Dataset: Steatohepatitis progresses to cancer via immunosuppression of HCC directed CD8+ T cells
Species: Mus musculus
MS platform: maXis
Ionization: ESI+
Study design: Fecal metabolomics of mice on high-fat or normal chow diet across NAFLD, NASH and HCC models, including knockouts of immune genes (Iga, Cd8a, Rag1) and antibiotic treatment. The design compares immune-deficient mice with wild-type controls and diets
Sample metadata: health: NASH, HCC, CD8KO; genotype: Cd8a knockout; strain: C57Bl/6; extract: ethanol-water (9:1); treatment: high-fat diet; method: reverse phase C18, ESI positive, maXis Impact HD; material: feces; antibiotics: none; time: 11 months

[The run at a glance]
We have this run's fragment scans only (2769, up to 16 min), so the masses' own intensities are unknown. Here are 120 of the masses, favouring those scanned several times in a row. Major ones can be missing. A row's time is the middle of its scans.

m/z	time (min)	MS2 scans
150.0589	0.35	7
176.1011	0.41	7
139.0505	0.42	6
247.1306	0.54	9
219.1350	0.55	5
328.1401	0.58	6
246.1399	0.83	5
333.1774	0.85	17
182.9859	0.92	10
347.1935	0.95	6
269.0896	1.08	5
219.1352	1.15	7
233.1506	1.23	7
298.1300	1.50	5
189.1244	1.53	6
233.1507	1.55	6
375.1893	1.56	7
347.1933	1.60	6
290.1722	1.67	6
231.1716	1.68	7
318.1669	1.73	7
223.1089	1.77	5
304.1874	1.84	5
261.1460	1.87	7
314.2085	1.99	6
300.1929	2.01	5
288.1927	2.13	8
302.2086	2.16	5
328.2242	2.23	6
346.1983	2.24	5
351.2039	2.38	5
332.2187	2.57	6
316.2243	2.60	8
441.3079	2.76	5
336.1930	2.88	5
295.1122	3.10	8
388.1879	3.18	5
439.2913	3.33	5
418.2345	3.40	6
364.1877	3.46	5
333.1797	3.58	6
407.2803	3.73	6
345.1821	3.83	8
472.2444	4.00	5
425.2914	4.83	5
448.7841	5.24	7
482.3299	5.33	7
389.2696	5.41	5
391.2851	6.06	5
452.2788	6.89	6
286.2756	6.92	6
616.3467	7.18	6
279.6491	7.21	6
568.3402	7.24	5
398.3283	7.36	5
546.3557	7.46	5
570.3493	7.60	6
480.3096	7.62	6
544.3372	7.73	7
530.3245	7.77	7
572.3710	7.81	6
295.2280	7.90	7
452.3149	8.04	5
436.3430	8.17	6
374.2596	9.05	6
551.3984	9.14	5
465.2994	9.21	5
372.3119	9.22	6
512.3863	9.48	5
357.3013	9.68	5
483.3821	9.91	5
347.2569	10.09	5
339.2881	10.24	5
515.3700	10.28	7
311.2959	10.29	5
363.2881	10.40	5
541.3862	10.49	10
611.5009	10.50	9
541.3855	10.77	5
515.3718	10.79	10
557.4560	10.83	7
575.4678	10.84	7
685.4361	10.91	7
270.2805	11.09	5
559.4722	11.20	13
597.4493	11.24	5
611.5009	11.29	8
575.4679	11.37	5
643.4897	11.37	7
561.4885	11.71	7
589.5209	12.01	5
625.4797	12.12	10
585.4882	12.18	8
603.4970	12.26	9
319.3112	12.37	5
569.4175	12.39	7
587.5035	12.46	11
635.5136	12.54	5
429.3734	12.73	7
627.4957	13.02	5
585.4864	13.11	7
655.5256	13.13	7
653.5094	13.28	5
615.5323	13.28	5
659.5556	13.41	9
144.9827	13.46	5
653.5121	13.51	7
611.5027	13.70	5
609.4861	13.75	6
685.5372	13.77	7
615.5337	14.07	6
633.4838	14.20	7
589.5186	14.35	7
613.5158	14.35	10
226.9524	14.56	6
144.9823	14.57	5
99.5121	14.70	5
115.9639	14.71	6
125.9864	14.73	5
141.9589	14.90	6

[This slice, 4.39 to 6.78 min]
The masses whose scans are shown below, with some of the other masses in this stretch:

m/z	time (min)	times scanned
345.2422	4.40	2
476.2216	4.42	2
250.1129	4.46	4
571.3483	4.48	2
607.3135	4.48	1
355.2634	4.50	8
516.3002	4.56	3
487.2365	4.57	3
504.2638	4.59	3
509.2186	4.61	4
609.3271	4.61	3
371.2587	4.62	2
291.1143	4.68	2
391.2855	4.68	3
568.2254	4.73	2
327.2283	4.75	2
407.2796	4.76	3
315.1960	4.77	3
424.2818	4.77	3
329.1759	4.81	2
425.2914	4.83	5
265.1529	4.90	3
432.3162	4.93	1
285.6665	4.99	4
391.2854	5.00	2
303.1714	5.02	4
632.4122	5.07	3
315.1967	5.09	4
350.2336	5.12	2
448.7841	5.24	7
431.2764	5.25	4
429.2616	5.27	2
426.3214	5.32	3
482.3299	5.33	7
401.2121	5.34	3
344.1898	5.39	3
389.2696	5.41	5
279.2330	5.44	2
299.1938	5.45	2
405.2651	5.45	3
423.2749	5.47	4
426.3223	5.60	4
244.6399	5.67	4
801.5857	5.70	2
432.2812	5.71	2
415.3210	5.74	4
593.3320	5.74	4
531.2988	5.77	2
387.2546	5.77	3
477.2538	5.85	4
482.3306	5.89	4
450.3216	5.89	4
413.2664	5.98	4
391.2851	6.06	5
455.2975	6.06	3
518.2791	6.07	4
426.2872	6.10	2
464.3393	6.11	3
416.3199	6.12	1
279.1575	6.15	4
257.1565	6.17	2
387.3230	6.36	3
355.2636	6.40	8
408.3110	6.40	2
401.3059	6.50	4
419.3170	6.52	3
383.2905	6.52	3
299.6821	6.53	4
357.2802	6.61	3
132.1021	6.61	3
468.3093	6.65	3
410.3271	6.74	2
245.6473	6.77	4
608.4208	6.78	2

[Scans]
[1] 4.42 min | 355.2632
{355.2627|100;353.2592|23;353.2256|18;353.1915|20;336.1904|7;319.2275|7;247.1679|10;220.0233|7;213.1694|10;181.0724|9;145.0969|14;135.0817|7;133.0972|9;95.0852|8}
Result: Ion formula C24H35O2+; adduct and structure open. A better scan would help confirm this.

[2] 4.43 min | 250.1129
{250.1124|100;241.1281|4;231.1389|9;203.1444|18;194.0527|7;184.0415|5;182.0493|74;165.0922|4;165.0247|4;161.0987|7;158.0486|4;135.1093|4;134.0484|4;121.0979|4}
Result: Tentatively N-(3-methylbut-2-enyl)-2-methylsulfanyl-7H-purin-6-amine, CSc1nc(NCC=C(C)C)c2[nH]cnc2n1 (C11H15N5S, [M+H]+).
Structure candidates for C11H15N5S [M+H]+, most likely first: N-(3-methylbut-2-enyl)-2-methylsulfanyl-7H-purin-6-amine, CSc1nc(NCC=C(C)C)c2[nH]cnc2n1 0.54; other 0.46
Peak formulas, by exact mass: 250.1124 = precursor; 182.0493 = C6H8N5S+ (C5H8 lost); 165.0247 = C6H5N4S+ (C5H11N lost)

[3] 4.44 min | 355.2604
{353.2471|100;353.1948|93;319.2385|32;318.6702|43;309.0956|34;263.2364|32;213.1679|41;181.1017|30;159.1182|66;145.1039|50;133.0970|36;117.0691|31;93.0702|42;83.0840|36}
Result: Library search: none. Formula: undetermined. Losses from the precursor: 2 H2O to 319.2385. Small ions: 93.0702 C7H9+, 83.0840 C6H11+.

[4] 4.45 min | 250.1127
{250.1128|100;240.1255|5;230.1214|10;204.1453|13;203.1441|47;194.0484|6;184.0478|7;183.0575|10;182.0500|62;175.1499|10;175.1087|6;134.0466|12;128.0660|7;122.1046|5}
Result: Tentatively N-(3-methylbut-2-enyl)-2-methylsulfanyl-7H-purin-6-amine, CSc1nc(NCC=C(C)C)c2[nH]cnc2n1 (C11H15N5S, [M+H]+).
Structure candidates for C11H15N5S [M+H]+, most likely first: N-(3-methylbut-2-enyl)-2-methylsulfanyl-7H-purin-6-amine, CSc1nc(NCC=C(C)C)c2[nH]cnc2n1 0.54; other 0.46
Peak formulas, by exact mass: 250.1128 = precursor; 194.0484 = C7H8N5S+ (C4H8 lost); 182.0500 = C6H8N5S+ (C5H8 lost); 134.0466 = C5H4N5+

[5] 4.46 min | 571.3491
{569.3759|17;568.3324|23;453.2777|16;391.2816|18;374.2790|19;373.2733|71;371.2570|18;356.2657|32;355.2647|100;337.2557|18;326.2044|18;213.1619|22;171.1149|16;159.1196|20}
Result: Ion formula C30H51O10+; adduct and structure open. A better scan would help confirm this. Some main peaks are unassigned, so the spectrum may be mixed.

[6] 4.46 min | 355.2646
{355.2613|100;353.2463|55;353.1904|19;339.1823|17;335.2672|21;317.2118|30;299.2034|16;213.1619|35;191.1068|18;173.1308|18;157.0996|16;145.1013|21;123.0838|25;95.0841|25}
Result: Best ion formula, uncertain: C24H35O2+.

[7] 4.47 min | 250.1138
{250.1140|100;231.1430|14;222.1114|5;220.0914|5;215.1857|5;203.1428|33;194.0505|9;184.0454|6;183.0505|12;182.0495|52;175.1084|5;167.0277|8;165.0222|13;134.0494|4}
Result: Tentatively N-(3-methylbut-2-enyl)-2-methylsulfanyl-7H-purin-6-amine, CSc1nc(NCC=C(C)C)c2[nH]cnc2n1 (C11H15N5S, [M+H]+).
Structure candidates for C11H15N5S [M+H]+, most likely first: N-(3-methylbut-2-enyl)-2-methylsulfanyl-7H-purin-6-amine, CSc1nc(NCC=C(C)C)c2[nH]cnc2n1 0.55; other 0.45
Peak formulas, by exact mass: 250.1140 = precursor; 194.0505 = C7H8N5S+ (C4H8 lost); 182.0495 = C6H8N5S+ (C5H8 lost); 165.0222 = C6H5N4S+ (C5H11N lost)

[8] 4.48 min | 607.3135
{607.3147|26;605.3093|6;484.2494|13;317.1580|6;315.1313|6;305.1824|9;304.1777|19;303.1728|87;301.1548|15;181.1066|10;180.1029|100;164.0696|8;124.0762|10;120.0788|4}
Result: Likely formula C33H42N4O7 ([M+H]+, ion C33H43N4O7+). Class: Tetrapyrroles and derivatives.
Peak formulas, by exact mass: 301.1548 = C17H21N2O3+; 180.1029 = C10H14NO2+; 124.0762 = C7H10NO+

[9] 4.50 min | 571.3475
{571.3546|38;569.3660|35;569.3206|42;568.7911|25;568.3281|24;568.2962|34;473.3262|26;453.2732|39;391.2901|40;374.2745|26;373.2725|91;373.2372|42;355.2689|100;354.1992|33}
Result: Ion formula C30H51O10+; adduct and structure open. A better scan would help confirm this.

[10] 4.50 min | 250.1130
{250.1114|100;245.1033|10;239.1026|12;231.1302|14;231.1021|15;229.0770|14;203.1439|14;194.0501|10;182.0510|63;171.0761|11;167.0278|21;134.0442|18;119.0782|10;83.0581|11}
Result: Best ion formula, uncertain: C11H16N5S+. A better scan would help confirm this.

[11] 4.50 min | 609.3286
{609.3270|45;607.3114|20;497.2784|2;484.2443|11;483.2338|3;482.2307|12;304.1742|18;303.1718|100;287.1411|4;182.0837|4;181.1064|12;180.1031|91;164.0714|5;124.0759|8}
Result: Likely formula C33H44N4O7 ([M+H]+, ion C33H45N4O7+). Class: Tetrapyrroles and derivatives.
Peak formulas, by exact mass: 609.3270 = precursor; 180.1031 = C10H14NO2+; 164.0714 = C9H10NO2+; 124.0759 = C7H10NO+

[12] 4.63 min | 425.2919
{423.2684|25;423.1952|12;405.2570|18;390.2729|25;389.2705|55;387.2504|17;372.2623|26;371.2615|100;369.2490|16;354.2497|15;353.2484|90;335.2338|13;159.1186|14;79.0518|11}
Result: Likely formula C24H40O6 ([M+H]+, ion C24H41O6+). Class: Steroids and steroid derivatives.
Peak formulas, by exact mass: 389.2705 = C24H37O4+ (2 H2O lost); 371.2615 = C24H35O3+ (3 H2O lost); 353.2484 = C24H33O2+; 335.2338 = C24H31O+; 159.1186 = C12H15+

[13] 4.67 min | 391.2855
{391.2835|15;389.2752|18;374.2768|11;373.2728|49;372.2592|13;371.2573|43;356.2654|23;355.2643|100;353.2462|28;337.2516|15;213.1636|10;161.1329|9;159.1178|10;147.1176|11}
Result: Ion formula C24H39O4+; adduct and structure open. Class: Steroids and steroid derivatives.
Peak formulas, by exact mass: 391.2835 = precursor; 373.2728 = C24H37O3+ (H2O lost); 355.2643 = C24H35O2+ (2 H2O lost); 337.2516 = C24H33O+ (3 H2O lost); 213.1636 = C16H21+; 161.1329 = C12H17+; 159.1178 = C12H15+; 147.1176 = C11H15+

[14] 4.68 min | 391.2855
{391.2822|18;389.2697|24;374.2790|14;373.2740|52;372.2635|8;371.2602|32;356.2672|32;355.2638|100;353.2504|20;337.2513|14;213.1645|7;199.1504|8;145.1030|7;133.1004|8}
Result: Ion formula C24H39O4+; adduct and structure open. Class: Steroids and steroid derivatives.
Peak formulas, by exact mass: 391.2822 = precursor; 373.2740 = C24H37O3+ (H2O lost); 355.2638 = C24H35O2+ (2 H2O lost); 337.2513 = C24H33O+ (3 H2O lost); 213.1645 = C16H21+; 199.1504 = C15H19+; 145.1030 = C11H13+; 133.1004 = C10H13+

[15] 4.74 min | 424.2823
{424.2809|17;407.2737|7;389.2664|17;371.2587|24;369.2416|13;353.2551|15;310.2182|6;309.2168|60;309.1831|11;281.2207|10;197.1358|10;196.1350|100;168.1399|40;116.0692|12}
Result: Likely formula C22H37N3O5 ([M+H]+, ion C22H38N3O5+).
Peak formulas, by exact mass: 424.2809 = precursor; 309.2168 = C17H29N2O3+; 281.2207 = C16H29N2O2+; 196.1350 = C11H18NO2+; 168.1399 = C10H18NO+; 116.0692 = C5H10NO2+

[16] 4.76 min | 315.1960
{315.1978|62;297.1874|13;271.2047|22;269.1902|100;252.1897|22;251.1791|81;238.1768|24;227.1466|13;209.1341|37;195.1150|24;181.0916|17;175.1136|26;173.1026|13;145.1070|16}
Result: Ion formula C20H27O3+; adduct and structure open.
Structure candidates for C20H28O4 [M+H-H2O]+, most likely first: CC(C)(O)c1ccc2c(c1)C(O)CC1C(C)(C(=O)O)CCCC21C 0.10; 1beta,7beta-Dihydroxydehydroabietic acid, CC(C)c1ccc2c(c1)C(O)CC1C(C)(C(=O)O)CCC(O)C21C 0.04; other 0.86
Peak formulas, by exact mass: 315.1978 = precursor; 297.1874 = C20H25O2+ (H2O lost); 271.2047 = C19H27O+ (CO2 lost); 269.1902 = C19H25O+ (CH2O2 lost); 251.1791 = C19H23+ (CH2O2 + H2O lost); 209.1341 = C16H17+; 195.1150 = C15H15+; 175.1136 = C12H15O+

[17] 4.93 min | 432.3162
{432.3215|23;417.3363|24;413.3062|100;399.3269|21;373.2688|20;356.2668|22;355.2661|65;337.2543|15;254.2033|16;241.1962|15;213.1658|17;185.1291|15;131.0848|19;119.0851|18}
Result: Best ion formula, uncertain: C26H42NO4+. A better scan would help confirm this.

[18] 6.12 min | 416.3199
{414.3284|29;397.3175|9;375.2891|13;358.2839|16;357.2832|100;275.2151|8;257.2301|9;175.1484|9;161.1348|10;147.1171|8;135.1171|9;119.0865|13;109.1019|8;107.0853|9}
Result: Best ion formula, uncertain: C26H42NO3+. A better scan would help confirm this. Some main peaks are unassigned, so the spectrum may be mixed.

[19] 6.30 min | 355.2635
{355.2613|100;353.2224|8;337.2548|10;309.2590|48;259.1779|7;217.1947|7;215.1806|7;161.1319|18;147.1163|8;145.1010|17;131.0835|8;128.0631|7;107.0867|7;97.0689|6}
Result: Best ion formula, uncertain: C24H35O2+. May be an in-source fragment.
Peak formulas, by exact mass: 355.2613 = precursor; 337.2548 = C24H33O+ (H2O lost); 309.2590 = C23H33+ (CH2O2 lost); 217.1947 = C16H25+; 215.1806 = C16H23+; 161.1319 = C12H17+; 147.1163 = C11H15+; 145.1010 = C11H13+; 107.0867 = C8H11+

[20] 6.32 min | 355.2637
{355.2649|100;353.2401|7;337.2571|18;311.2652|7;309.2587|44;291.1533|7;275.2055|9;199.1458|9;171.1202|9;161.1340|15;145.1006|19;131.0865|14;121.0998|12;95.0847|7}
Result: Ion formula C24H35O2+; adduct and structure open. May be an in-source fragment.

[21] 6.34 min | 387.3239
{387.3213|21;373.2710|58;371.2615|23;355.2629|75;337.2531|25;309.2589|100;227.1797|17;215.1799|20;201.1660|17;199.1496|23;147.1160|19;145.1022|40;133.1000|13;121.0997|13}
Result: Best ion formula, uncertain: C21H43N2O4+. A better scan would help confirm this. Some main peaks are unassigned, so the spectrum may be mixed.

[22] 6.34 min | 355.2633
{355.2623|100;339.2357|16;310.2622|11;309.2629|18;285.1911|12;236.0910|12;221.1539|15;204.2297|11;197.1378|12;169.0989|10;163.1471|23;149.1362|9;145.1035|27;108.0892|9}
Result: Best ion formula, uncertain: C19H35N2O4+. May be an in-source fragment.

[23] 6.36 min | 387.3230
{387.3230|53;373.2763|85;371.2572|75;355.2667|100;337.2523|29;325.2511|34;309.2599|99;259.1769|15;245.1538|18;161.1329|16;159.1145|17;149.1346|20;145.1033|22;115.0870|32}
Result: Best ion formula, uncertain: C21H43N2O4+. Some main peaks are unassigned, so the spectrum may be mixed.

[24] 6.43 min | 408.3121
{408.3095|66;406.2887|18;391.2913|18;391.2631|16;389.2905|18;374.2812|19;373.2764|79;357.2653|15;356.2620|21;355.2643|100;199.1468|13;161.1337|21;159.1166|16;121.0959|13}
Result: Best ion formula, uncertain: C24H42NO4+. Class: Steroids and steroid derivatives.
Structure candidates for C24H38O4 [M+NH4]+, most likely first: 3a,7k-chenodeoxy-cholic-acid, CC(CCC(=O)O)C1CCC2C3C(=O)CC4CC(O)CCC4(C)C3CCC12C 0.22; 7alpha-hydroxy-3-oxo-5beta-cholan-24-oate, CC(CCC(=O)O)C1CCC2C3C(O)CC4CC(=O)CCC4(C)C3CCC12C 0.11; CC(=O)C1CCC2(C)C1C(O)CC1C3(C)CCC(=O)OC(C)(C)C3CCC12C 0.05; other 0.62
Peak formulas, by exact mass: 408.3095 = precursor; 373.2764 = C24H37O3+ (H2O + NH3 lost); 356.2620 = C23H34NO2+; 355.2643 = C24H35O2+ (2 H2O + NH3 lost); 199.1468 = C15H19+; 161.1337 = C12H17+; 159.1166 = C12H15+

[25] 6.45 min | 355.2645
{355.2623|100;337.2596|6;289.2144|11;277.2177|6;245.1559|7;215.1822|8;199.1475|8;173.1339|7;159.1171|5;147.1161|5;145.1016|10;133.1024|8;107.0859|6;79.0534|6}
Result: Ion formula C24H35O2+; adduct and structure open. A better scan would help confirm this.
Structure candidates for C24H38O4 [M+H-2H2O]+, most likely first: Apocholic acid, CC(CCC(=O)O)C1CCC2=C3CCC4CC(O)CCC4(C)C3CC(O)C21C 0.15; other 0.85
Peak formulas, by exact mass: 355.2623 = precursor; 289.2144 = C19H29O2+ (C5H6 lost); 277.2177 = C18H29O2+ (C6H6 lost); 245.1559 = C16H21O2+; 199.1475 = C15H19+; 173.1339 = C13H17+; 159.1171 = C12H15+; 147.1161 = C11H15+; 145.1016 = C11H13+; 133.1024 = C10H13+; 107.0859 = C8H11+; 79.0534 = C6H7+

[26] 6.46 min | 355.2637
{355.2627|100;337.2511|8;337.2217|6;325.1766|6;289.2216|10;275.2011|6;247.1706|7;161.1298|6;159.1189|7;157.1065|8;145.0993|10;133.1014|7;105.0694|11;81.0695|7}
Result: Best ion formula, uncertain: C24H35O2+.

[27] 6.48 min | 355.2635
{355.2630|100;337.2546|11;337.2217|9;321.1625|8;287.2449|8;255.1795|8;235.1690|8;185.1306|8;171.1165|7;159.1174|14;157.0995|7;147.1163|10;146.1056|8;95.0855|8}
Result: Best ion formula, uncertain: C24H35O2+.

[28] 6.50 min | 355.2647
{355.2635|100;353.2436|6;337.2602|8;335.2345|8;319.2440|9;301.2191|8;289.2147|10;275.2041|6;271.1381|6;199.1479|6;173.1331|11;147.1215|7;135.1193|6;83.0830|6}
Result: Best ion formula, uncertain: C24H35O2+.

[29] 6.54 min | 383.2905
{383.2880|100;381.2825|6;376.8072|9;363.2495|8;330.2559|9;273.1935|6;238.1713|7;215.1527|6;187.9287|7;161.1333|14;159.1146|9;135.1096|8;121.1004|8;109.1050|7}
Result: Best ion formula, uncertain: C24H40NaO2+. A better scan would help confirm this.

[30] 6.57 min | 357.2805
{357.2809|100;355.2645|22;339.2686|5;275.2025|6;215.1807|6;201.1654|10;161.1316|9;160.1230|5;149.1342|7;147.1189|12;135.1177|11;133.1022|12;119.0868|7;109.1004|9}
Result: Ion formula C24H37O2+; adduct and structure open. Class: Steroids and steroid derivatives.
Peak formulas, by exact mass: 357.2809 = precursor; 339.2686 = C24H35O+ (H2O lost); 275.2025 = C18H27O2+ (C6H10 lost); 215.1807 = C16H23+; 201.1654 = C15H21+; 161.1316 = C12H17+; 149.1342 = C11H17+; 135.1177 = C10H15+; 133.1022 = C10H13+; 119.0868 = C9H11+; 109.1004 = C8H13+

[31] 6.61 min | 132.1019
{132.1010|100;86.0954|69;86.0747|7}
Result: Likely formula C6H13NO2 ([M+H]+, ion C6H14NO2+). Class: Carboxylic acids and derivatives. A better scan would help confirm this.
Structure candidates for C6H13NO2 [M+H]+, most likely first: Leucine, CC(C)CC(N)C(=O)O 0.27; other 0.73
Peak formulas, by exact mass: 132.1010 = precursor; 86.0954 = C5H12N+ (CH2O2 lost)

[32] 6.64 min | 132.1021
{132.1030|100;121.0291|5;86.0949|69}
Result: Likely formula C6H13NO2 ([M+H]+, ion C6H14NO2+). Class: Carboxylic acids and derivatives. A better scan would help confirm this.
Structure candidates for C6H13NO2 [M+H]+, most likely first: Leucine, CC(C)CC(N)C(=O)O 0.27; other 0.73
Peak formulas, by exact mass: 132.1030 = precursor; 86.0949 = C5H12N+ (CH2O2 lost)

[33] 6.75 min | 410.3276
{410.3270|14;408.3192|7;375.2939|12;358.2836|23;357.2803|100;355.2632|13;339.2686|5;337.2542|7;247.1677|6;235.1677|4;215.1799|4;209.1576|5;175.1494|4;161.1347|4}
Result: Likely ChenoDeoxyCholic acid, CC(CCC(=O)O)C1CCC2C3C(O)CC4CC(O)CCC4(C)C3CCC12C or a close isomer (C24H40O4, [M+NH4]+). Class: Steroids and steroid derivatives.
Peak formulas, by exact mass: 410.3270 = precursor; 357.2803 = C24H37O2+ (2 H2O + NH3 lost); 339.2686 = C24H35O+; 235.1677 = C15H23O2+; 175.1494 = C13H19+

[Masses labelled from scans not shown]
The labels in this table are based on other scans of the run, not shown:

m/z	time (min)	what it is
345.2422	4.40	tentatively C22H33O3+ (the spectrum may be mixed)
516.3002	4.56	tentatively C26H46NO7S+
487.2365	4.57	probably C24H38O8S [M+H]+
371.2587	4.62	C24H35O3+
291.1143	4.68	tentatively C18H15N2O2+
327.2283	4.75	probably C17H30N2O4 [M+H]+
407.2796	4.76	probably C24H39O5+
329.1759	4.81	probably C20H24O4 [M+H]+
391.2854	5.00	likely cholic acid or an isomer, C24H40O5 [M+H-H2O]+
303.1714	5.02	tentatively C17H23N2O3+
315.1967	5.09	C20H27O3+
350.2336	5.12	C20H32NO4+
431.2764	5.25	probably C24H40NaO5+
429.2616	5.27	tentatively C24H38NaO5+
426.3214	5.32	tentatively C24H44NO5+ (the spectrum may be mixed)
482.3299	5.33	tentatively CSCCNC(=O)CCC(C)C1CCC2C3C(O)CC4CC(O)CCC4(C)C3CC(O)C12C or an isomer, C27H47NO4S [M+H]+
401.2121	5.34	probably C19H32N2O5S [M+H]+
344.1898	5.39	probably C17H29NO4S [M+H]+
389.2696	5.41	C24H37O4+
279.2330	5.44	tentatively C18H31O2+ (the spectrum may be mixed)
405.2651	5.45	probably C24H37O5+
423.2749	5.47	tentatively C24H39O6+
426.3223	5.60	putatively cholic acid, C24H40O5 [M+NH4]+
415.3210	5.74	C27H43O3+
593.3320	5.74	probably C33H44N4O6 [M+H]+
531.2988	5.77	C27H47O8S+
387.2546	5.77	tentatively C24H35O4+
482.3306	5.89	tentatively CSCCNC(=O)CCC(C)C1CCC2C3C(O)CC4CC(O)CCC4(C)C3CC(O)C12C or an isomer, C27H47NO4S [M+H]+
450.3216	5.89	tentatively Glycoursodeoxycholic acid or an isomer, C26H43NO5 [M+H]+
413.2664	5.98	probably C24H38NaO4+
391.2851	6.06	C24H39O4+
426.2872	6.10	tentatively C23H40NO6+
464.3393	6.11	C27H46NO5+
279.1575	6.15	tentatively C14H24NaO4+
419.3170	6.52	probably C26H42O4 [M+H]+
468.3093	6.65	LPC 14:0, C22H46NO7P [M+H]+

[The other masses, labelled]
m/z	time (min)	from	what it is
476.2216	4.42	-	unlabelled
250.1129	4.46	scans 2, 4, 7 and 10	tentatively N-(3-methylbut-2-enyl)-2-methylsulfanyl-7H-purin-6-amine, C11H15N5S [M+H]+
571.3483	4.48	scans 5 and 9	probably C30H51O10+ (the spectrum may be mixed)
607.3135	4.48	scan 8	probably C33H42N4O7 [M+H]+
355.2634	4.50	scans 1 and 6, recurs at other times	probably C24H35O2+ (perhaps background, or a peak's tail)
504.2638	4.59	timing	probably [M+NH4]+ of the molecule that gives 487.2365 (C24H38O8S)
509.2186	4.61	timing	probably [M+Na]+ of the molecule that gives 487.2365 (C24H38O8S)
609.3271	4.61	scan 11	probably C33H44N4O7 [M+H]+
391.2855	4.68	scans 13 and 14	C24H39O4+
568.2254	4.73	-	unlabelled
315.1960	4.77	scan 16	C20H27O3+
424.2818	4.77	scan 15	probably C22H37N3O5 [M+H]+
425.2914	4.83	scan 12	probably C24H40O6 [M+H]+
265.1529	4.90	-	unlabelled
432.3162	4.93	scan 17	tentatively C26H42NO4+
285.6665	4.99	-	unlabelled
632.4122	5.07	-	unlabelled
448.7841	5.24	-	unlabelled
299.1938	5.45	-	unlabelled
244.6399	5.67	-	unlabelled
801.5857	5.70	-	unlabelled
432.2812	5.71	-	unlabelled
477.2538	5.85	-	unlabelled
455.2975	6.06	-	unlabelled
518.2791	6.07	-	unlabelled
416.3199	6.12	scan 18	tentatively C26H42NO3+ (the spectrum may be mixed)
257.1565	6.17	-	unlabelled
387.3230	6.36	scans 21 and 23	tentatively C21H43N2O4+ (the spectrum may be mixed)
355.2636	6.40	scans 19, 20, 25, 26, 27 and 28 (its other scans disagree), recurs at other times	tentatively C24H35O2+ (perhaps background, or a peak's tail)
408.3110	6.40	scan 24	tentatively C24H42NO4+
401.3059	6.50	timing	probably [M+H-H2O]+ of the molecule that gives 419.3170 (C26H42O4)
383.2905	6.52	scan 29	tentatively C24H40NaO2+
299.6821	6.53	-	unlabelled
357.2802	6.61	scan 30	C24H37O2+
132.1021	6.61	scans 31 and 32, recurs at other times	probably C6H13NO2 [M+H]+ (perhaps background, or a peak's tail)
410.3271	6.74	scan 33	likely ChenoDeoxyCholic acid or an isomer, C24H40O4 [M+NH4]+
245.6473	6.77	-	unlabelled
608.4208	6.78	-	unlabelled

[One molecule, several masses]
- At 4.57 min, 3 masses probably come from one molecule, C24H38O8S: 487.2365 [M+H]+, 509.2186 [M+Na]+ and 504.2638 [M+NH4]+.
- At 6.52 min, 2 masses probably come from one molecule, C26H42O4: 419.3170 [M+H]+ and 401.3059 [M+H-H2O]+.